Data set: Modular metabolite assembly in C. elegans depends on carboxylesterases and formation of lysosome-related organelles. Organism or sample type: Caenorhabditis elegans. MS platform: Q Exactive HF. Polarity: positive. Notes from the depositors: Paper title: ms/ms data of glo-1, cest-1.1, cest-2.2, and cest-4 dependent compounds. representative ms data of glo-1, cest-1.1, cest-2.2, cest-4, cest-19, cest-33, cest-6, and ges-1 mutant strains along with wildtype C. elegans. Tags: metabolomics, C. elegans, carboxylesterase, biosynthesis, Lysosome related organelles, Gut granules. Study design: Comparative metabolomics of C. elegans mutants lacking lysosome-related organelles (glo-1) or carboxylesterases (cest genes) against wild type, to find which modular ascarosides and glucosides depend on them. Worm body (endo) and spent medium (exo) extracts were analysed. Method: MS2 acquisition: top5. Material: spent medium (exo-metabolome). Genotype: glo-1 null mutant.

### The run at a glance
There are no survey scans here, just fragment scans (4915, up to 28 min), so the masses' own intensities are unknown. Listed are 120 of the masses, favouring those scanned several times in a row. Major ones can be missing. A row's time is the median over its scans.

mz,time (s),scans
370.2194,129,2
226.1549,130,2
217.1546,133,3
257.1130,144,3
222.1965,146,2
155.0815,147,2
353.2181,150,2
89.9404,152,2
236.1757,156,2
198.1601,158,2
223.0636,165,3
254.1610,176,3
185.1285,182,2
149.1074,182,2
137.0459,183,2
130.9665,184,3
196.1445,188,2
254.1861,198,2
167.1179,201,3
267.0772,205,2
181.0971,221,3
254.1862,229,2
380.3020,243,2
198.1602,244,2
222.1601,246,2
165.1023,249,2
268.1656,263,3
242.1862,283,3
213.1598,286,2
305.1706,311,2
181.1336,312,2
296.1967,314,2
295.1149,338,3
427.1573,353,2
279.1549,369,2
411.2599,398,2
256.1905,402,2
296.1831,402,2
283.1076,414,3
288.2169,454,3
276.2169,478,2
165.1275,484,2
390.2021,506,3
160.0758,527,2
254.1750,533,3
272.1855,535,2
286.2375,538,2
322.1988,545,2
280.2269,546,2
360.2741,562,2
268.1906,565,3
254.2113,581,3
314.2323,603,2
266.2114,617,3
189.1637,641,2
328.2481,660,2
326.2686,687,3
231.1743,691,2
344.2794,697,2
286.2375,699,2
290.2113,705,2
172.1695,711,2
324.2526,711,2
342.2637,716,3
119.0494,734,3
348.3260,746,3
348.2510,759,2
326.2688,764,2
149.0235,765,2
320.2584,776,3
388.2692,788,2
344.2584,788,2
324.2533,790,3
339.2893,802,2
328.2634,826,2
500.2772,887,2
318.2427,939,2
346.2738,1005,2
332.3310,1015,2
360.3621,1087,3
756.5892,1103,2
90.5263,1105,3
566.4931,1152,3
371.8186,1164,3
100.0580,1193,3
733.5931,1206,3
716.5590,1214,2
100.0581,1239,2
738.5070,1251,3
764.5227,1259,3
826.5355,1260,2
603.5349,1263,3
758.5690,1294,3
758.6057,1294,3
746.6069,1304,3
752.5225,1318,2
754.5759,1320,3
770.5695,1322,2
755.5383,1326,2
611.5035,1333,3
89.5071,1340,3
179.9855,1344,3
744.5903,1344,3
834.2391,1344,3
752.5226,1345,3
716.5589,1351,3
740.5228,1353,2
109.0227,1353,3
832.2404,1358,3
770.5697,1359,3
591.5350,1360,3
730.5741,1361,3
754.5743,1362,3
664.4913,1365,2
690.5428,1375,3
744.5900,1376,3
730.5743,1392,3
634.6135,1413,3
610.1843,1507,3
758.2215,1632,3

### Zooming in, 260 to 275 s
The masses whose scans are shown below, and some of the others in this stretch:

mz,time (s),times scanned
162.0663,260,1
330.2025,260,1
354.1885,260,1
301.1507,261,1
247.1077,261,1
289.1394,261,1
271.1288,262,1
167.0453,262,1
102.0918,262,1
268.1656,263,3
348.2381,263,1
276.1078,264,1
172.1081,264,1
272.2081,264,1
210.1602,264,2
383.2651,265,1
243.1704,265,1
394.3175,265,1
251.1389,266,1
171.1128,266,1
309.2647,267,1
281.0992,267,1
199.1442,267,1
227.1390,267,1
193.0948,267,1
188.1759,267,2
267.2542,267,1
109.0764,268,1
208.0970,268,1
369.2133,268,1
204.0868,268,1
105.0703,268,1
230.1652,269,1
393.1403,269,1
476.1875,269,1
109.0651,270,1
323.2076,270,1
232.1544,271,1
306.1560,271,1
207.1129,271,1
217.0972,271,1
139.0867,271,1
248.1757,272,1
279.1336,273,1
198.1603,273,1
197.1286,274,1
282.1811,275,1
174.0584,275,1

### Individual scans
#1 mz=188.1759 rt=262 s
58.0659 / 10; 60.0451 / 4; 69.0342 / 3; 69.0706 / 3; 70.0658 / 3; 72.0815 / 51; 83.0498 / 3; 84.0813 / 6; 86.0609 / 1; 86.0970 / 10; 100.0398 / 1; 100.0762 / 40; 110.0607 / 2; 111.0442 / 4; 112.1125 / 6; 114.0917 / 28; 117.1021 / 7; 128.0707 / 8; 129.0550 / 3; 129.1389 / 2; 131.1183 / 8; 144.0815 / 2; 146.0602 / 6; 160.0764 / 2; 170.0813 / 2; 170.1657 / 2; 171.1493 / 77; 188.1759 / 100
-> Best structure, with high confidence: N8-Acetylspermidine, CC(=O)NCCCCNCCCN (C9H21N3O, [M+H]+).
Peak assignments:
- 58.0659 C3H8N+ (loss of C6H14N2O)
- 60.0451 C2H6NO+ (loss of C7H16N2)
- 69.0706 C5H9+ (loss of C4H13N3O)
- 72.0815 C4H10N+ (loss of C5H12N2O)
- 84.0813 C5H10N+ (loss of C4H12N2O)
- 86.0970 C5H12N+ (loss of C4H10N2O)
- 100.0762 C5H10NO+ from *CCCNC(C)=O
- 112.1125 C7H14N+ (loss of C2H8N2O)
- 114.0917 C6H12NO+ from *CCCCNC(C)=O
- 117.1021 C5H13N2O+ (loss of C4H9N)
- 131.1183 C6H15N2O+ from *NCCCCNC(C)=O
- 171.1493 C9H19N2O+ (loss of NH3)
- 188.1759 precursor
Possible structures for C9H21N3O [M+H]+ (probability):
- N8-Acetylspermidine, CC(=O)NCCCCNCCCN: 93%
- other: 7%

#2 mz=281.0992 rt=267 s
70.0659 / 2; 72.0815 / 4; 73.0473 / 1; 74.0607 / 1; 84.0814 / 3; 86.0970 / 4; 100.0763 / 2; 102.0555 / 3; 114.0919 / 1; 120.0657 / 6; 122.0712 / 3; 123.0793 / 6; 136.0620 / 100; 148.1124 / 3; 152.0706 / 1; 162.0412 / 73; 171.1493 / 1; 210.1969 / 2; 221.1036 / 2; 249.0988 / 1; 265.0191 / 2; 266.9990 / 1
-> Ion C10H13N6O4+, likely [M+H]+ of C10H12N6O4; structure open.
Peak assignments:
- 120.0657 C4H10NO3+ (loss of C6H3N5O)
- 162.0412 C6H4N5O+ (loss of C4H9NO3)
Possible structures for C10H12N6O4 [M+H]+ (probability):
- 3-hydroxy-2-(7H-purin-6-ylcarbamoylamino)butanoic acid, CC(O)C(NC(=O)Nc1ncnc2nc[nH]c12)C(=O)O: 44%
- other: 56%

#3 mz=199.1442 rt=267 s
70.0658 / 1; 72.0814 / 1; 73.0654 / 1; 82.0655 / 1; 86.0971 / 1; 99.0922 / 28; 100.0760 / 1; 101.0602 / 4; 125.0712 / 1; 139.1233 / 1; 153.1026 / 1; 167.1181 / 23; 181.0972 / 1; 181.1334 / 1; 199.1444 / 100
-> Composition C10H19N2O2+; not identified further.
Peak assignments:
- 70.0658 C4H8N+ (loss of C6H11NO2)
- 73.0654 C4H9O+ (loss of C6H10N2O)
- 86.0971 C5H12N+ (loss of C5H7NO2)
- 99.0922 C5H11N2+ (loss of C5H8O2)
- 101.0602 C5H9O2+ (loss of C5H10N2)
- 139.1233 C8H15N2+ (loss of C2H4O2)
- 167.1181 C9H15N2O+ (loss of CH4O)
- 181.1334 C10H17N2O+ (loss of H2O)
- 199.1444 precursor

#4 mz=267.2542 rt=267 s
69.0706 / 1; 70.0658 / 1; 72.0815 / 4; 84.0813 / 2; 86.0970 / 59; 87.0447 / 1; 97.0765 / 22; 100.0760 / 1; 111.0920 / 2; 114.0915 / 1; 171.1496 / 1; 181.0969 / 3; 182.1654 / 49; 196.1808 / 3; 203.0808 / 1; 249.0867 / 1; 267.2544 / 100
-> Ion C15H31N4+, likely [M+H]+ of C15H30N4; structure open.
Peak assignments:
- 72.0815 C4H10N+ (loss of C11H21N3)
- 86.0970 C5H12N+ (loss of C10H19N3)
- 97.0765 C5H9N2+ (loss of C10H22N2)
- 182.1654 C10H20N3+ (loss of C5H11N)
- 196.1808 C11H22N3+ (loss of C4H9N)
- 267.2544 precursor

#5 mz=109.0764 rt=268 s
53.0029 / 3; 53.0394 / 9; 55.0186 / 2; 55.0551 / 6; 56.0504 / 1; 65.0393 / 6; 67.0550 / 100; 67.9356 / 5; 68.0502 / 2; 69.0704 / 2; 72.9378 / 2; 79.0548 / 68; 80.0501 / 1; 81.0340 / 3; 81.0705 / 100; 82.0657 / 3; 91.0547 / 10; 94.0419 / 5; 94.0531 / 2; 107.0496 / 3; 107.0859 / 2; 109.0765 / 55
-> Composition C6H9N2+; not identified further.

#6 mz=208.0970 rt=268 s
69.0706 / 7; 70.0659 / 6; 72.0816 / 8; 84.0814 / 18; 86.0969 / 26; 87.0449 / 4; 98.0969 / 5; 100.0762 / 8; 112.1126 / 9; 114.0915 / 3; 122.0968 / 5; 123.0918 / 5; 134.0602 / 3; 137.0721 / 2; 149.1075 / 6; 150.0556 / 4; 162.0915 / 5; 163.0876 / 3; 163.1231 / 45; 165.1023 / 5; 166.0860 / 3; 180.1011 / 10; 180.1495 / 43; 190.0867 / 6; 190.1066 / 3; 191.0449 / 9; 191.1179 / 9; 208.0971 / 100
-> Best ion formula, uncertain: C11H14NO3+.

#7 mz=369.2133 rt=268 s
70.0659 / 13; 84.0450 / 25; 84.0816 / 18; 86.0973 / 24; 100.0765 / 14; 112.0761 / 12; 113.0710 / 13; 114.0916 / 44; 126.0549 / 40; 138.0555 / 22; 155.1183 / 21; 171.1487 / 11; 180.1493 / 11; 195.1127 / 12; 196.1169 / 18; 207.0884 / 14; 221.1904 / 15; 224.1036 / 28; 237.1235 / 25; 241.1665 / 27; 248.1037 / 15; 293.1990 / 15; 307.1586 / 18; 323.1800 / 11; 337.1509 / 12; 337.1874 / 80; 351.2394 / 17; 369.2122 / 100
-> Precursor loses CH4O to 337.1874. Fragments with one fitting formula: 155.1183 C8H15N2O+, 138.0555 C7H8NO2+, 114.0916 C6H12NO+, 113.0710 C5H9N2O+, 112.0761 C6H10NO+, 100.0765 C5H10NO+, 86.0973 C5H12N+, 84.0816 C5H10N+, 84.0450 C4H6NO+, 70.0659 C4H8N+.

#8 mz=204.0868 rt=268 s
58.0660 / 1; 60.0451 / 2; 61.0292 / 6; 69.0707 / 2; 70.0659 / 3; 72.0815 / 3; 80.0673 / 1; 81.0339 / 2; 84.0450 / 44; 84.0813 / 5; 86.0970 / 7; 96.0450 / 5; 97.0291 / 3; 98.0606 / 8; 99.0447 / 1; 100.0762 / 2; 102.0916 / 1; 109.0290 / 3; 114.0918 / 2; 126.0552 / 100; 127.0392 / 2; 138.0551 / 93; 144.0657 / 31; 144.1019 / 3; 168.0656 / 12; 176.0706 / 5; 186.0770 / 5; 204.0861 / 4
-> Neutral formula C8H15NO6 ([M+H-H2O]+); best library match N-acetylglucosamine, SMILES CC(=O)NC1C(O)OC(CO)C(O)C1O. Stereochemistry is not determined.
Peak assignments:
- 60.0451 C2H6NO+ (loss of C6H8O4)
- 61.0292 C2H5O2+ (loss of C6H9NO3)
- 81.0339 C5H5O+ (loss of C3H9NO4)
- 84.0450 C4H6NO+ (loss of C4H8O4)
- 96.0450 C5H6NO+ (loss of C3H8O4)
- 97.0291 C5H5O2+ (loss of C3H9NO3)
- 98.0606 C5H8NO+ (loss of C3H6O4)
- 99.0447 C5H7O2+ (loss of C3H7NO3)
- 109.0290 C6H5O2+
- 126.0552 C6H8NO2+ (loss of C2H6O3)
- 127.0392 C6H7O3+ (loss of C2H7NO2)
- 138.0551 C7H8NO2+
- 144.0657 C6H10NO3+ (loss of C2H4O2)
- 168.0656 C8H10NO3+ (loss of 2 H2O)
- 186.0770 C8H12NO4+ (loss of H2O)
- 204.0861 precursor

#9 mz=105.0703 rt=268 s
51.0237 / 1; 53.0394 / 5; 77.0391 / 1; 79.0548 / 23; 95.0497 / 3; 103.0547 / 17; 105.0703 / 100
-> Composition C8H9+; not identified further.
Peak assignments:
- 53.0394 C4H5+ (loss of C4H4)
- 79.0548 C6H7+ (loss of C2H2)
- 105.0703 precursor

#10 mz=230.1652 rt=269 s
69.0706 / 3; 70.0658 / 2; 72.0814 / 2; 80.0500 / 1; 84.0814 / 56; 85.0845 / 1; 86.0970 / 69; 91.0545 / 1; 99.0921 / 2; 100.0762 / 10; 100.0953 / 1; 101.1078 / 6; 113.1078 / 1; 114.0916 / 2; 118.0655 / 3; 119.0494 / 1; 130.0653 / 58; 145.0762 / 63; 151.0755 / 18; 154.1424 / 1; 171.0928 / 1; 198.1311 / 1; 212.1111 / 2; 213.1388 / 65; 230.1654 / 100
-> Ion C14H20N3+, likely [M+H]+ of C14H19N3; structure open.
Peak assignments:
- 69.0706 C5H9+ (loss of C9H11N3)
- 84.0814 C5H10N+ (loss of C9H10N2)
- 86.0970 C5H12N+ (loss of C9H8N2)
- 101.1078 C5H13N2+ (loss of C9H7N)
- 130.0653 C9H8N+ (loss of C5H12N2)
- 145.0762 C9H9N2+ (loss of C5H11N)
- 213.1388 C14H17N2+ (loss of NH3)
- 230.1654 precursor

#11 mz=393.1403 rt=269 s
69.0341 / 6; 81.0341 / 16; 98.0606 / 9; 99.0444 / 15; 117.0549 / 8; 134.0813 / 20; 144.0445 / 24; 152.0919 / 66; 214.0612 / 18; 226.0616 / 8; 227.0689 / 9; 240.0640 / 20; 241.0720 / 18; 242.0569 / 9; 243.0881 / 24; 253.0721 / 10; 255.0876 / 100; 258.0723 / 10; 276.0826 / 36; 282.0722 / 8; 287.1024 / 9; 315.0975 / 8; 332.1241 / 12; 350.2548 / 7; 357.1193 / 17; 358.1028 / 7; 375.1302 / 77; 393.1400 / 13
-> Best ion formula, uncertain: C17H21N4O7+.
Peak assignments:
- 69.0341 C4H5O+
- 81.0341 C5H5O+
- 98.0606 C5H8NO+
- 99.0444 C5H7O2+
- 117.0549 C5H9O3+
- 134.0813 C5H12NO3+
- 144.0445 C9H6NO+
- 152.0919 C5H14NO4+
- 214.0612 C11H8N3O2+ (loss of C6H13NO5)
- 226.0616 C12H8N3O2+ (loss of C5H13NO5)
- 240.0640 C11H12O6+•
- 241.0720 C11H13O6+ (loss of C6H8N4O)
- 242.0569 C12H8N3O3+ (loss of C5H13NO4)
- 253.0721 C12H13O6+ (loss of C5H8N4O)
- 255.0876 C12H15O6+ (loss of C5H6N4O)
- 258.0723 C9H12N3O6+ (loss of C8H9NO)
- 393.1400 precursor

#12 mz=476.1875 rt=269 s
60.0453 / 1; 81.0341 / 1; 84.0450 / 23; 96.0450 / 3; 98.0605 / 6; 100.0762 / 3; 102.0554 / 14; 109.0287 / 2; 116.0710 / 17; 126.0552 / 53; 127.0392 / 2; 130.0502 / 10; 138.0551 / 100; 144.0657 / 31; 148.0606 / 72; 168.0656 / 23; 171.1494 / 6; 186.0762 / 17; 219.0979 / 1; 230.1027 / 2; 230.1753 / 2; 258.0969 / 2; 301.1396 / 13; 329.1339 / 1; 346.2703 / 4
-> C19H29N3O11, [M+H]+: (anNAM)-Ae or an isomer (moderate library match). CC(=O)NC1C2OCC(O2)C(O)C1OC(C)C(=O)NC(C)C(=O)NC(CCC(=O)O)C(=O)O.
Peak assignments:
- 98.0605 C5H8NO+
- 102.0554 C4H8NO2+
- 116.0710 C5H10NO2+
- 126.0552 C6H8NO2+
- 130.0502 C5H8NO3+
- 138.0551 C7H8NO2+
- 144.0657 C6H10NO3+
- 148.0606 C5H10NO4+
- 168.0656 C8H10NO3+
- 186.0762 C8H12NO4+
- 230.1027 C10H16NO5+

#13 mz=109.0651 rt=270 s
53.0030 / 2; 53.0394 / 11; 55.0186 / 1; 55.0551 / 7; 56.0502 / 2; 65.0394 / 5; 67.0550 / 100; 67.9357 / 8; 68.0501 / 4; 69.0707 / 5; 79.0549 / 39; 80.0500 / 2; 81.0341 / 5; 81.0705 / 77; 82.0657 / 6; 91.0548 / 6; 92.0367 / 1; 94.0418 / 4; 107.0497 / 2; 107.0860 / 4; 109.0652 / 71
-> Ion C7H9O+, likely [M+H]+ of C7H8O; structure open.
Peak assignments:
- 53.0394 C4H5+ (loss of C3H4O)
- 55.0551 C4H7+ (loss of C3H2O)
- 65.0394 C5H5+ (loss of C2H4O)
- 67.0550 C5H7+ (loss of C2H2O)
- 79.0549 C6H7+ (loss of CH2O)
- 81.0341 C5H5O+ (loss of C2H4)
- 81.0705 C6H9+ (loss of CO)
- 91.0548 C7H7+ (loss of H2O)
- 109.0652 precursor

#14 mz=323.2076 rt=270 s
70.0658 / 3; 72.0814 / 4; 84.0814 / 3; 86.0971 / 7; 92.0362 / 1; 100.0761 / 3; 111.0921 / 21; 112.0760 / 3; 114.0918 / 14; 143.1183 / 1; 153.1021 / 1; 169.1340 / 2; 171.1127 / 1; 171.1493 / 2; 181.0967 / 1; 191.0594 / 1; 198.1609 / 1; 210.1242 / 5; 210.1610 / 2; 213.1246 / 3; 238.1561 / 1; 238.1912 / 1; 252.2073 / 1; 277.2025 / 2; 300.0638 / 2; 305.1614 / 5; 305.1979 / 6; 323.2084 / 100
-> Ion C16H27N4O3+, likely [M+H]+ of C16H26N4O3; structure open.
Peak assignments:
- 70.0658 C4H8N+
- 72.0814 C4H10N+
- 84.0814 C5H10N+
- 86.0971 C5H12N+
- 100.0761 C5H10NO+
- 111.0921 C6H11N2+
- 112.0760 C6H10NO+
- 114.0918 C6H12NO+
- 143.1183 C7H15N2O+ (loss of C9H12N2O2)
- 153.1021 C8H13N2O+ (loss of C8H14N2O2)
- 169.1340 C9H17N2O+ (loss of C7H10N2O2)
- 171.1127 C8H15N2O2+ (loss of C8H12N2O)
- 171.1493 C9H19N2O+ (loss of C7H8N2O2)
- 198.1609 C10H20N3O+ (loss of C6H7NO2)
- 210.1242 C10H16N3O2+ (loss of C6H11NO)
- 210.1610 C11H20N3O+ (loss of C5H7NO2)
- 213.1246 C10H17N2O3+ (loss of C6H10N2)
- 238.1561 C12H20N3O2+ (loss of C4H7NO)
- 252.2073 C14H26N3O+ (loss of C2HNO2)
- 277.2025 C15H25N4O+ (loss of CH2O2)
- 305.1979 C16H25N4O2+ (loss of H2O)
- 323.2084 precursor

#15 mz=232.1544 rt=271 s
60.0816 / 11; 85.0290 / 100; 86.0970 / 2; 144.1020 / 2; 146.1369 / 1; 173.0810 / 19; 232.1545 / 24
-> Fragments are those of a acylcarnitine. Mass fits CAR 4:0, C11H21NO4, as [M+H]+.
Peak assignments:
- 60.0816 C3H10N+ (loss of C8H12O4)
- 85.0290 C4H5O2+ (loss of C7H17NO2)
- 173.0810 C8H13O4+ (loss of C3H9N)
- 232.1545 precursor

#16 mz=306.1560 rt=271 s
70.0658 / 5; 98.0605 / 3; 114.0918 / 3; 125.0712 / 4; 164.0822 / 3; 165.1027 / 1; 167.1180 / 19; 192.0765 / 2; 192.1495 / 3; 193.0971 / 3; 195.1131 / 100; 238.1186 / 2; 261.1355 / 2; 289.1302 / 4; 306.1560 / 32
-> Best ion formula, uncertain: C14H20N5O3+.
Peak assignments:
- 70.0658 C4H8N+
- 167.1180 C9H15N2O+ (loss of C5H5N3O2)
- 195.1131 C10H15N2O2+ (loss of C4H5N3O)
- 289.1302 C14H17N4O3+ (loss of NH3)
- 306.1560 precursor

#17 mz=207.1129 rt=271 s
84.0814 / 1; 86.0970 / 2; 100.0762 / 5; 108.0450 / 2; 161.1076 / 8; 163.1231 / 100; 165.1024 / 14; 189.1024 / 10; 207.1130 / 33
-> Ion C11H15N2O2+, likely [M+H]+ of C11H14N2O2; structure open.
Peak assignments:
- 100.0762 C5H10NO+ (loss of C6H5NO)
- 161.1076 C10H13N2+ (loss of CH2O2)
- 163.1231 C10H15N2+ (loss of CO2)
- 165.1024 C9H13N2O+ (loss of C2H2O)
- 189.1024 C11H13N2O+ (loss of H2O)
- 207.1130 precursor

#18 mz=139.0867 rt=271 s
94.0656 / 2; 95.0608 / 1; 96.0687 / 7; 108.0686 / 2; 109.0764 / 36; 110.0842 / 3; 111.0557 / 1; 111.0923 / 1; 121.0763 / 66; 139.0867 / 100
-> Ion C7H11N2O+, likely [M+H]+ of C7H10N2O; structure open.
Peak assignments:
- 109.0764 C6H9N2+ (loss of CH2O)
- 121.0763 C7H9N2+ (loss of H2O)
- 139.0867 precursor
Possible structures for C7H10N2O [M+H]+ (probability):
- 2-(3-methylpyrazin-2-yl)ethanol, Cc1nccnc1CCO: 16%
- 2-(6-methylpyrazin-2-yl)ethanol, Cc1cncc(CCO)n1: 16%
- 2-(5-methylpyrazin-2-yl)ethanol, Cc1cnc(CCO)cn1: 5%
- 3-(2-methyl-1H-imidazol-5-yl)prop-2-en-1-ol, Cc1ncc(C=CCO)[nH]1: 3%
- other: 60%

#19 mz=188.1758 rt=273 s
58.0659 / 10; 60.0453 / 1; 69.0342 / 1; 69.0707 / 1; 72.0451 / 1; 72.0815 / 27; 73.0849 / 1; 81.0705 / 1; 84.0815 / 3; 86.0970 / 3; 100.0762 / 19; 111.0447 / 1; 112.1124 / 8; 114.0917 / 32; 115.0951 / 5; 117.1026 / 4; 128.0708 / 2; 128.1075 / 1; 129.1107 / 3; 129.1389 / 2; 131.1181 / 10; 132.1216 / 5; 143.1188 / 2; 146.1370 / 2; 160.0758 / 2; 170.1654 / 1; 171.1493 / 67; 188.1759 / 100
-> N8-Acetylspermidine, C9H21N3O, [M+H]+, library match (level 2). SMILES CC(O)=NCCCCNCCCN Ambiguous: N1-Acetylspermidine (CC(=O)NCCCNCCCCN) fits too.
Peak assignments:
- 58.0659 C3H8N+ (loss of C6H14N2O)
- 72.0451 C3H6NO+ (loss of C6H16N2)
- 72.0815 C4H10N+ (loss of C5H12N2O)
- 84.0815 C5H10N+ (loss of C4H12N2O)
- 100.0762 C5H10NO+ (loss of C4H12N2)
- 112.1124 C7H14N+ (loss of C2H8N2O)
- 114.0917 C6H12NO+ (loss of C3H10N2)
- 129.1389 C7H17N2+ (loss of C2H5NO)
- 131.1181 C6H15N2O+ (loss of C3H7N)
- 143.1188 C7H15N2O+ (loss of C2H7N)
- 170.1654 C9H20N3+ (loss of H2O)
- 171.1493 C9H19N2O+ (loss of NH3)
- 188.1759 precursor

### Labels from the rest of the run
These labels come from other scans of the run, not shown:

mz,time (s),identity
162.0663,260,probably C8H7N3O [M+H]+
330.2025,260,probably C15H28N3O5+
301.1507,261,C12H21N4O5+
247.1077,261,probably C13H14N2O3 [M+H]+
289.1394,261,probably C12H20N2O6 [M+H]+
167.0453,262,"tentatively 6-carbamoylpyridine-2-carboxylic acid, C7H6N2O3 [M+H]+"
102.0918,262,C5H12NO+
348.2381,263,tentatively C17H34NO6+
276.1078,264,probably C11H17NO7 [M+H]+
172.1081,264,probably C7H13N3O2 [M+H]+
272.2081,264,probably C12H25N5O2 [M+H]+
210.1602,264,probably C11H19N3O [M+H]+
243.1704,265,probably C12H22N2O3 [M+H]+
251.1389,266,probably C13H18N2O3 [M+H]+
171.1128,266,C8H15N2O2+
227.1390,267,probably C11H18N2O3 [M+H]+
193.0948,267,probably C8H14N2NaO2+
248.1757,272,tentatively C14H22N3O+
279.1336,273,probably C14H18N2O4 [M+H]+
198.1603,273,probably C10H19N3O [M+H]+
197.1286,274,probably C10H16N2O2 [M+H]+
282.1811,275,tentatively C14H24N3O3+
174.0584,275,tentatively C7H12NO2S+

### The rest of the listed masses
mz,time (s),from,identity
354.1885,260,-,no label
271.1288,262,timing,probably [M+H-H2O]+ of the molecule that gives 289.1394 (C12H20N2O6)
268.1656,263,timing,probably [M+NH4]+ of the molecule that gives 251.1389 (C13H18N2O3)
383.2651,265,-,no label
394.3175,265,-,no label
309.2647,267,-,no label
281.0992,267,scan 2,probably C10H12N6O4 [M+H]+
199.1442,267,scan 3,C10H19N2O2+
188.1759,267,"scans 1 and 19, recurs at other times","N8-Acetylspermidine, C9H21N3O [M+H]+ (perhaps background, or a peak's tail)"
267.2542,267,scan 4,probably C15H30N4 [M+H]+
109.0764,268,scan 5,probably C6H9N2+
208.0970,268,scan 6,tentatively C11H14NO3+
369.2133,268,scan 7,no label
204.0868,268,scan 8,"putatively N-acetylglucosamine, C8H15NO6 [M+H-H2O]+"
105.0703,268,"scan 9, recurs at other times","C8H9+ (perhaps background, or a peak's tail)"
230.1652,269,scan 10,probably C14H19N3 [M+H]+
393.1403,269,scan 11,tentatively C17H21N4O7+
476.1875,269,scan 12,"tentatively (anNAM)-Ae or an isomer, C19H29N3O11 [M+H]+"
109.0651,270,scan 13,probably C7H8O [M+H]+
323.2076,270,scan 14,probably C16H26N4O3 [M+H]+
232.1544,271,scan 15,"CAR 4:0, C11H21NO4 [M+H]+"
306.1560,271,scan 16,tentatively C14H20N5O3+
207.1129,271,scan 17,probably C11H14N2O2 [M+H]+
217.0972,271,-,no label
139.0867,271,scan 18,probably C7H10N2O [M+H]+

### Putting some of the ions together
- At 261 s, 2 masses probably come from one molecule, C12H20N2O6: 289.1394 [M+H]+ and 271.1288 [M+H-H2O]+.
- At 266 s, 2 masses probably come from one molecule, C13H18N2O3: 251.1389 [M+H]+ and 268.1656 [M+NH4]+.